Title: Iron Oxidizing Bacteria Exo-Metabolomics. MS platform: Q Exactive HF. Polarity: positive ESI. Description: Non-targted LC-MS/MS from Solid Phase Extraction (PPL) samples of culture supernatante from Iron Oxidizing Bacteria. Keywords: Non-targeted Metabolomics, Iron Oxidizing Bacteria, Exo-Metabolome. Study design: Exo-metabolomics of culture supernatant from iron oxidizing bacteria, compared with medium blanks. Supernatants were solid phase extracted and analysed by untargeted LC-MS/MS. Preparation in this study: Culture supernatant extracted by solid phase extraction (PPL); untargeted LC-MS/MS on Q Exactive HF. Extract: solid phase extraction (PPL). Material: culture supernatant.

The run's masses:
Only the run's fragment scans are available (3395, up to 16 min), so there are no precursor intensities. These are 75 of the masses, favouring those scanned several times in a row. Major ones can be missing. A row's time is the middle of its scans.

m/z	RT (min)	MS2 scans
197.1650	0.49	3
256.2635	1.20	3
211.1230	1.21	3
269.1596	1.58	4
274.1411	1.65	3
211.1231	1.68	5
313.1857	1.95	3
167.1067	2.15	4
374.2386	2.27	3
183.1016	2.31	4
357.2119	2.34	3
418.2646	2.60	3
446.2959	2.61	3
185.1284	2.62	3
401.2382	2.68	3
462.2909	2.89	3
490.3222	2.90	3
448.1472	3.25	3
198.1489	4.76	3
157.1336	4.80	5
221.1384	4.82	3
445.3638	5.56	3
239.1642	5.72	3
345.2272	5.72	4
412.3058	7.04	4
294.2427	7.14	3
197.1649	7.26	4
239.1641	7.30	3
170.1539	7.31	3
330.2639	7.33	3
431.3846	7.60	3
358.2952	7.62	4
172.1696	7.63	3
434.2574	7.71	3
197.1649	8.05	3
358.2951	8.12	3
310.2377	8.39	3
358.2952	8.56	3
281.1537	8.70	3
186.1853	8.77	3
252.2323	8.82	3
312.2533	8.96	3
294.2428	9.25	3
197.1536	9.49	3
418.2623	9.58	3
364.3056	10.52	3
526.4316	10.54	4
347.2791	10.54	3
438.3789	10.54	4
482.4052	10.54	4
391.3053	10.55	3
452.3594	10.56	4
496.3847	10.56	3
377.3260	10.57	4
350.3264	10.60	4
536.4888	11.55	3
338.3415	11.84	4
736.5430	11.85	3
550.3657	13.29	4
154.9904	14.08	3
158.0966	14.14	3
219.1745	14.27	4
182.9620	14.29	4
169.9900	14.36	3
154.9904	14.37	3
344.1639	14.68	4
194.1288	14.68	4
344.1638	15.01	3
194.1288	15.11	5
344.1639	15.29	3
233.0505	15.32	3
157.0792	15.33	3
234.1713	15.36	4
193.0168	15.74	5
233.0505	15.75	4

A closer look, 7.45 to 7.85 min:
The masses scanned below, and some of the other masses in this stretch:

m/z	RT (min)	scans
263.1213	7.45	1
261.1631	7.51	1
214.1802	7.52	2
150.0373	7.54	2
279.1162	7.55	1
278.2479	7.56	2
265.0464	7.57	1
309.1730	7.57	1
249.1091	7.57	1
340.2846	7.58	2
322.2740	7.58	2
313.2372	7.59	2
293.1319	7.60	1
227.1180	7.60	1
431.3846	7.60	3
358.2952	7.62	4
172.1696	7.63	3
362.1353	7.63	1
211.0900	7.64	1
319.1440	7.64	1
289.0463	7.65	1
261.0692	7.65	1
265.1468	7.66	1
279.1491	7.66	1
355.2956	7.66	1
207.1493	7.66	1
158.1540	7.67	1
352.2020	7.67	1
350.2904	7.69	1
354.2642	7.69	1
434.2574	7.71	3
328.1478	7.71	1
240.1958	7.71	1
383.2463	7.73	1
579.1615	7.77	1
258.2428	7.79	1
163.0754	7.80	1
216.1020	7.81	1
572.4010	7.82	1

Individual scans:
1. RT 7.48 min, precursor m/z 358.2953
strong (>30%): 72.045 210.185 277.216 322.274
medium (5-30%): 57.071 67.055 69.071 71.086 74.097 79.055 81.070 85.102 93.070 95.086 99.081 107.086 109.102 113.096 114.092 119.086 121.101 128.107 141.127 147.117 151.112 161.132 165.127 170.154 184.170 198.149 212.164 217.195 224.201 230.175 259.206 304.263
Composition C20H40NO4+; not identified further. Estimated probability 0.92.
Peaks:
- 57.071 C4H9+
- 67.055 C5H7+
- 69.071 C5H9+
- 71.086 C5H11+
- 72.045 C3H6NO+
- 74.097 C4H12N+
- 79.055 C6H7+
- 81.070 C6H9+
- 85.102 C6H13+
- 93.070 C7H9+
- 95.086 C7H11+
- 99.081 C6H11O+
- 107.086 C8H11+
- 109.102 C8H13+
- 113.096 C7H13O+
- 114.092 C6H12NO+
- 119.086 C9H11+
- 121.101 C9H13+
- 128.107 C7H14NO+
- 141.127 C9H17O+
- 147.117 C11H15+
- 151.112 C10H15O+
- 161.132 C12H17+
- 165.127 C11H17O+
- 170.154 C10H20NO+
- 184.170 C11H22NO+
- 198.149 C11H20NO2+
- 210.185 C13H24NO+
- 212.164 C12H22NO2+
- 224.201 C14H26NO+
- 230.175 C12H24NO3+
- 259.206 C18H27O+
- 277.216 C18H29O2+
- 304.263 C20H34NO+

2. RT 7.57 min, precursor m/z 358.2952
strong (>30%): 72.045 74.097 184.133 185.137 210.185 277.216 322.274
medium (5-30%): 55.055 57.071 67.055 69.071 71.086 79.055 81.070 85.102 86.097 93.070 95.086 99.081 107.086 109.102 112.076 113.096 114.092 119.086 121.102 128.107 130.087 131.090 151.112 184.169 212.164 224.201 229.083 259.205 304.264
Composition C20H40NO4+; not identified further. Estimated probability 0.92.
Peaks:
- 55.055 C4H7+
- 57.071 C4H9+
- 67.055 C5H7+
- 69.071 C5H9+
- 71.086 C5H11+
- 72.045 C3H6NO+
- 74.097 C4H12N+
- 79.055 C6H7+
- 81.070 C6H9+
- 85.102 C6H13+
- 86.097 C5H12N+
- 93.070 C7H9+
- 95.086 C7H11+
- 99.081 C6H11O+
- 107.086 C8H11+
- 109.102 C8H13+
- 112.076 C6H10NO+
- 113.096 C7H13O+
- 114.092 C6H12NO+
- 119.086 C9H11+
- 121.102 C9H13+
- 128.107 C7H14NO+
- 130.087 C6H12NO2+
- 151.112 C10H15O+
- 184.133 C10H18NO2+
- 184.169 C11H22NO+
- 210.185 C13H24NO+
- 212.164 C12H22NO2+
- 224.201 C14H26NO+
- 277.216 C18H29O2+
- 304.264 C20H34NO+
- 322.274 C20H36NO2+

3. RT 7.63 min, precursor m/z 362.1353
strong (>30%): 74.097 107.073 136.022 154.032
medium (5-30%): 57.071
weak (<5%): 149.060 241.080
Tentative formulas, best first: C18H24N3OS2+ 0.58. If right, neutral C18H23N3OS2, [M+H]+. Under C18H24N3OS2+: assigned ions: 241.080 C14H13N2S+, 154.032 C7H8NOS+, 136.022 C7H6NS+, 74.097 C4H12N+, 57.071 C4H9+. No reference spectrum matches.

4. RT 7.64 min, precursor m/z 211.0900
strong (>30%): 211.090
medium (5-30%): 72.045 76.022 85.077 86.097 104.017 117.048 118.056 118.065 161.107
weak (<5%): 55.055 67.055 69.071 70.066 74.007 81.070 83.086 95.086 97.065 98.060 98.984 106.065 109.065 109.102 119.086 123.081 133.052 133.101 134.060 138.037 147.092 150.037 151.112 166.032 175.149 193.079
Composition C10H15N2OS+; not identified further. Estimated probability 0.91.
Peaks:
- 55.055 C4H7+
- 67.055 C5H7+
- 69.071 C5H9+
- 70.066 C4H8N+
- 72.045 C3H6NO+
- 74.007 C2H4NS+
- 76.022 C2H6NS+
- 81.070 C6H9+
- 83.086 C6H11+
- 85.077 C4H9N2+
- 86.097 C5H12N+
- 95.086 C7H11+
- 97.065 C6H9O+
- 98.060 C5H8NO+
- 104.017 C3H6NOS+
- 106.065 C7H8N+
- 109.065 C7H9O+
- 109.102 C8H13+
- 117.048 C4H9N2S+
- 118.065 C8H8N+
- 119.086 C9H11+
- 123.081 C8H11O+
- 133.101 C10H13+
- 134.060 C8H8NO+
- 138.037 C7H8NS+
- 147.092 C9H11N2+
- 150.037 C8H8NS+
- 151.112 C10H15O+
- 161.107 C10H13N2+
- 166.032 C8H8NOS+
- 193.079 C10H13N2S+
- 211.090 C10H15N2OS+ (precursor)

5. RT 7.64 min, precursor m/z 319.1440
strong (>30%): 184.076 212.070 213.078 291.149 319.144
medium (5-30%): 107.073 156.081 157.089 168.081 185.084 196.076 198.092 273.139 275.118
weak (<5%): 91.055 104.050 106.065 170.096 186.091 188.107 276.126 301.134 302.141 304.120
Neutral losses: CO to 291.149. Small ions: 156.081 C11H10N+. Formula: undetermined. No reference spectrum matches.

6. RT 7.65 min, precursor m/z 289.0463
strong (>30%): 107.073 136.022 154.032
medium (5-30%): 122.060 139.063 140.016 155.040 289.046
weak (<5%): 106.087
C14H13N2OS2+; most likely C14H12N2OS2 as [M+H]+. No structure assigned. Estimated probability 0.97.
Peaks:
- 107.073 C7H9N+•
- 122.060 C7H8NO+
- 136.022 C7H6NS+
- 140.016 C6H6NOS+
- 154.032 C7H8NOS+
- 155.040 C7H9NOS+•
- 289.046 C14H13N2OS2+ (precursor)

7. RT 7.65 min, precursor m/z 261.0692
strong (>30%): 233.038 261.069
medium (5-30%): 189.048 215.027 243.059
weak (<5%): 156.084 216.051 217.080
C13H13N2O2S+; most likely C13H12N2O2S as [M+H]+. No structure assigned. Estimated probability 0.86.
Peaks:
- 189.048 C10H9N2S+
- 215.027 C11H7N2OS+
- 217.080 C12H13N2S+
- 233.038 C11H9N2O2S+
- 243.059 C13H11N2OS+
- 261.069 C13H13N2O2S+ (precursor)

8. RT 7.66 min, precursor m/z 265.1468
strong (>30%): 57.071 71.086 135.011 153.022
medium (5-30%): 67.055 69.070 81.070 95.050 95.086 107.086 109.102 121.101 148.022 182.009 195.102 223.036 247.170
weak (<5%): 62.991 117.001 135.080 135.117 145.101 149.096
C12H25O4S+; most likely C12H24O4S as [M+H]+. No structure assigned. Estimated probability 0.90.
Peaks:
- 57.071 C4H9+
- 62.991 CH3OS+
- 67.055 C5H7+
- 69.070 C5H9+
- 71.086 C5H11+
- 81.070 C6H9+
- 95.050 C6H7O+
- 95.086 C7H11+
- 107.086 C8H11+
- 109.102 C8H13+
- 117.001 C4H5O2S+
- 121.101 C9H13+
- 135.011 C4H7O3S+
- 135.080 C9H11O+
- 135.117 C10H15+
- 145.101 C11H13+
- 149.096 C10H13O+
- 153.022 C4H9O4S+

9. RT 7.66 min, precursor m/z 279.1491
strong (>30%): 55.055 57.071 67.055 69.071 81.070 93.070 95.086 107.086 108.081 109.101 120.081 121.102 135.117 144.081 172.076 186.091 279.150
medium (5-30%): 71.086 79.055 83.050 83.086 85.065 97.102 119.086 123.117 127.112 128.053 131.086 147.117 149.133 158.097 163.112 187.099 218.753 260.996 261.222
C18H19N2O+; most likely C18H18N2O as [M+H]+. No structure assigned. Estimated probability 0.84.
Peaks:
- 55.055 C4H7+
- 57.071 C4H9+
- 67.055 C5H7+
- 69.071 C5H9+
- 71.086 C5H11+
- 79.055 C6H7+
- 81.070 C6H9+
- 83.050 C5H7O+
- 83.086 C6H11+
- 85.065 C5H9O+
- 93.070 C7H9+
- 95.086 C7H11+
- 97.102 C7H13+
- 107.086 C8H11+
- 108.081 C7H10N+
- 109.101 C8H13+
- 119.086 C9H11+
- 120.081 C8H10N+
- 121.102 C9H13+
- 131.086 C10H11+
- 135.117 C10H15+
- 144.081 C10H10N+
- 147.117 C11H15+
- 158.097 C11H12N+
- 163.112 C11H15O+
- 172.076 C11H10NO+
- 186.091 C12H12NO+
- 187.099 C12H13NO+•
- 279.150 C18H19N2O+ (precursor)

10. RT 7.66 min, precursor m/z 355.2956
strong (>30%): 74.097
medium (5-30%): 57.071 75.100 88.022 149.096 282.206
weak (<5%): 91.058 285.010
Ion formula probably C20H39N2O3+. Estimated probability 0.57.
Peaks:
- 57.071 C4H9+
- 74.097 C4H12N+
- 149.096 C10H13O+
Possible structures for C20H38N2O3 [M+H]+ (probability):
- methyl (Z)-14-(butylcarbamoylamino)tetradec-8-enoate, CCCCNC(=O)NCCCCCC=CCCCCCCC(=O)OC 29%
- other 71%

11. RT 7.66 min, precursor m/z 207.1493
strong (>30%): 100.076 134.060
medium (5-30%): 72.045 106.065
C12H19N2O+; most likely C12H18N2O as [M+H]+. No structure assigned. Estimated probability 0.92.
Peaks:
- 72.045 C3H6NO+
- 100.076 C5H10NO+
- 106.065 C7H8N+
- 134.060 C8H8NO+

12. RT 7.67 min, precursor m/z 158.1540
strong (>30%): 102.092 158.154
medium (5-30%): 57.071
C9H20NO+; most likely C9H19NO as [M+H]+. No structure assigned. Estimated probability 0.98.
Peaks:
- 57.071 C4H9+
- 102.092 C5H12NO+
- 158.154 C9H20NO+ (precursor)

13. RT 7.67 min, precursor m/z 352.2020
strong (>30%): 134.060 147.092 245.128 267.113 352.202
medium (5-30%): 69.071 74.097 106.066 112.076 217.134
C21H26N3O2+; most likely C21H25N3O2 as [M+H]+. No structure assigned. Estimated probability 0.85.
Peaks:
- 69.071 C5H9+
- 74.097 C4H12N+
- 106.066 C7H8N+
- 112.076 C6H10NO+
- 134.060 C8H8NO+
- 147.092 C9H11N2+
- 217.134 C13H17N2O+
- 245.128 C14H17N2O2+
- 267.113 C16H15N2O2+
- 352.202 C21H26N3O2+ (precursor)

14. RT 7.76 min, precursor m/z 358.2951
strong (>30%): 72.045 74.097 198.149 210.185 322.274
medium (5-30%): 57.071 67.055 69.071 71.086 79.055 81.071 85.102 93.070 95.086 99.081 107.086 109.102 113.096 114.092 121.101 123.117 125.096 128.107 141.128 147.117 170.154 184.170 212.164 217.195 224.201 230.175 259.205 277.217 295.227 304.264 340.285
Composition C20H40NO4+; not identified further. Estimated probability 0.92.
Peaks:
- 57.071 C4H9+
- 67.055 C5H7+
- 69.071 C5H9+
- 71.086 C5H11+
- 72.045 C3H6NO+
- 74.097 C4H12N+
- 79.055 C6H7+
- 81.071 C6H9+
- 85.102 C6H13+
- 93.070 C7H9+
- 95.086 C7H11+
- 99.081 C6H11O+
- 107.086 C8H11+
- 109.102 C8H13+
- 113.096 C7H13O+
- 114.092 C6H12NO+
- 121.101 C9H13+
- 123.117 C9H15+
- 125.096 C8H13O+
- 128.107 C7H14NO+
- 141.128 C9H17O+
- 147.117 C11H15+
- 170.154 C10H20NO+
- 184.170 C11H22NO+
- 198.149 C11H20NO2+
- 210.185 C13H24NO+
- 212.164 C12H22NO2+
- 224.201 C14H26NO+
- 230.175 C12H24NO3+
- 277.217 C18H29O2+
- 295.227 C18H31O3+
- 304.264 C20H34NO+
- 340.285 C20H38NO3+

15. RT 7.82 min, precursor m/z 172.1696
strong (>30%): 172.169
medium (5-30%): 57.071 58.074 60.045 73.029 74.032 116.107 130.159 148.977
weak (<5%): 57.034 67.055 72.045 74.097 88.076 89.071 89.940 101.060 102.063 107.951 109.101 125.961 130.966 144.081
C10H22NO+; most likely C10H21NO as [M+H]+. No structure assigned. Estimated probability 0.98.
Peaks:
- 57.034 C3H5O+
- 57.071 C4H9+
- 60.045 C2H6NO+
- 67.055 C5H7+
- 72.045 C3H6NO+
- 74.097 C4H12N+
- 88.076 C4H10NO+
- 109.101 C8H13+
- 116.107 C6H14NO+
- 130.159 C8H20N+
- 172.169 C10H22NO+ (precursor)

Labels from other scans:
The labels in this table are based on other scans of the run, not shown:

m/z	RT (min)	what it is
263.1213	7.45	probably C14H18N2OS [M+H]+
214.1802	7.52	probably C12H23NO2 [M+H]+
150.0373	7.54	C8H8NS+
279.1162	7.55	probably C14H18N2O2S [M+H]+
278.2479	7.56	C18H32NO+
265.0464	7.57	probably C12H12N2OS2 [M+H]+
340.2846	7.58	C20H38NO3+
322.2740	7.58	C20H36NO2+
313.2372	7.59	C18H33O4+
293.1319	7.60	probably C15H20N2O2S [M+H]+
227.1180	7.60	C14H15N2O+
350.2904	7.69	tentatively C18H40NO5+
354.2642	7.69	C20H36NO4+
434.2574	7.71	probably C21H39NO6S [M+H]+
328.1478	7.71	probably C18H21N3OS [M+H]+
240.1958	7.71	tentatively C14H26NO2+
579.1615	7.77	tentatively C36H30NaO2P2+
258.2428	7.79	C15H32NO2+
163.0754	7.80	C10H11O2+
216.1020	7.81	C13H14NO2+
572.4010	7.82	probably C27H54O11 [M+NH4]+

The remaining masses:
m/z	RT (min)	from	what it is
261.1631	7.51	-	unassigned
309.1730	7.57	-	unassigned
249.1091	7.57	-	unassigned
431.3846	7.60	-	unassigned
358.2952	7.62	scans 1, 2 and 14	C20H40NO4+
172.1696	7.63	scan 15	probably C10H21NO [M+H]+
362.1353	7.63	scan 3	unassigned
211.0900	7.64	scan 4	C10H15N2OS+
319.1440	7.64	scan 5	unassigned
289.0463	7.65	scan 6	probably C14H12N2OS2 [M+H]+
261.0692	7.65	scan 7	probably C13H12N2O2S [M+H]+
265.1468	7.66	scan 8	probably C12H24O4S [M+H]+
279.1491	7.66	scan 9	probably C18H18N2O [M+H]+
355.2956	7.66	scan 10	tentatively C20H39N2O3+
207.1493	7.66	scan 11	probably C12H18N2O [M+H]+
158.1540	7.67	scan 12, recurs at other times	probably C9H19NO [M+H]+ (perhaps background, or a peak's tail)
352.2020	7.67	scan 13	probably C21H25N3O2 [M+H]+
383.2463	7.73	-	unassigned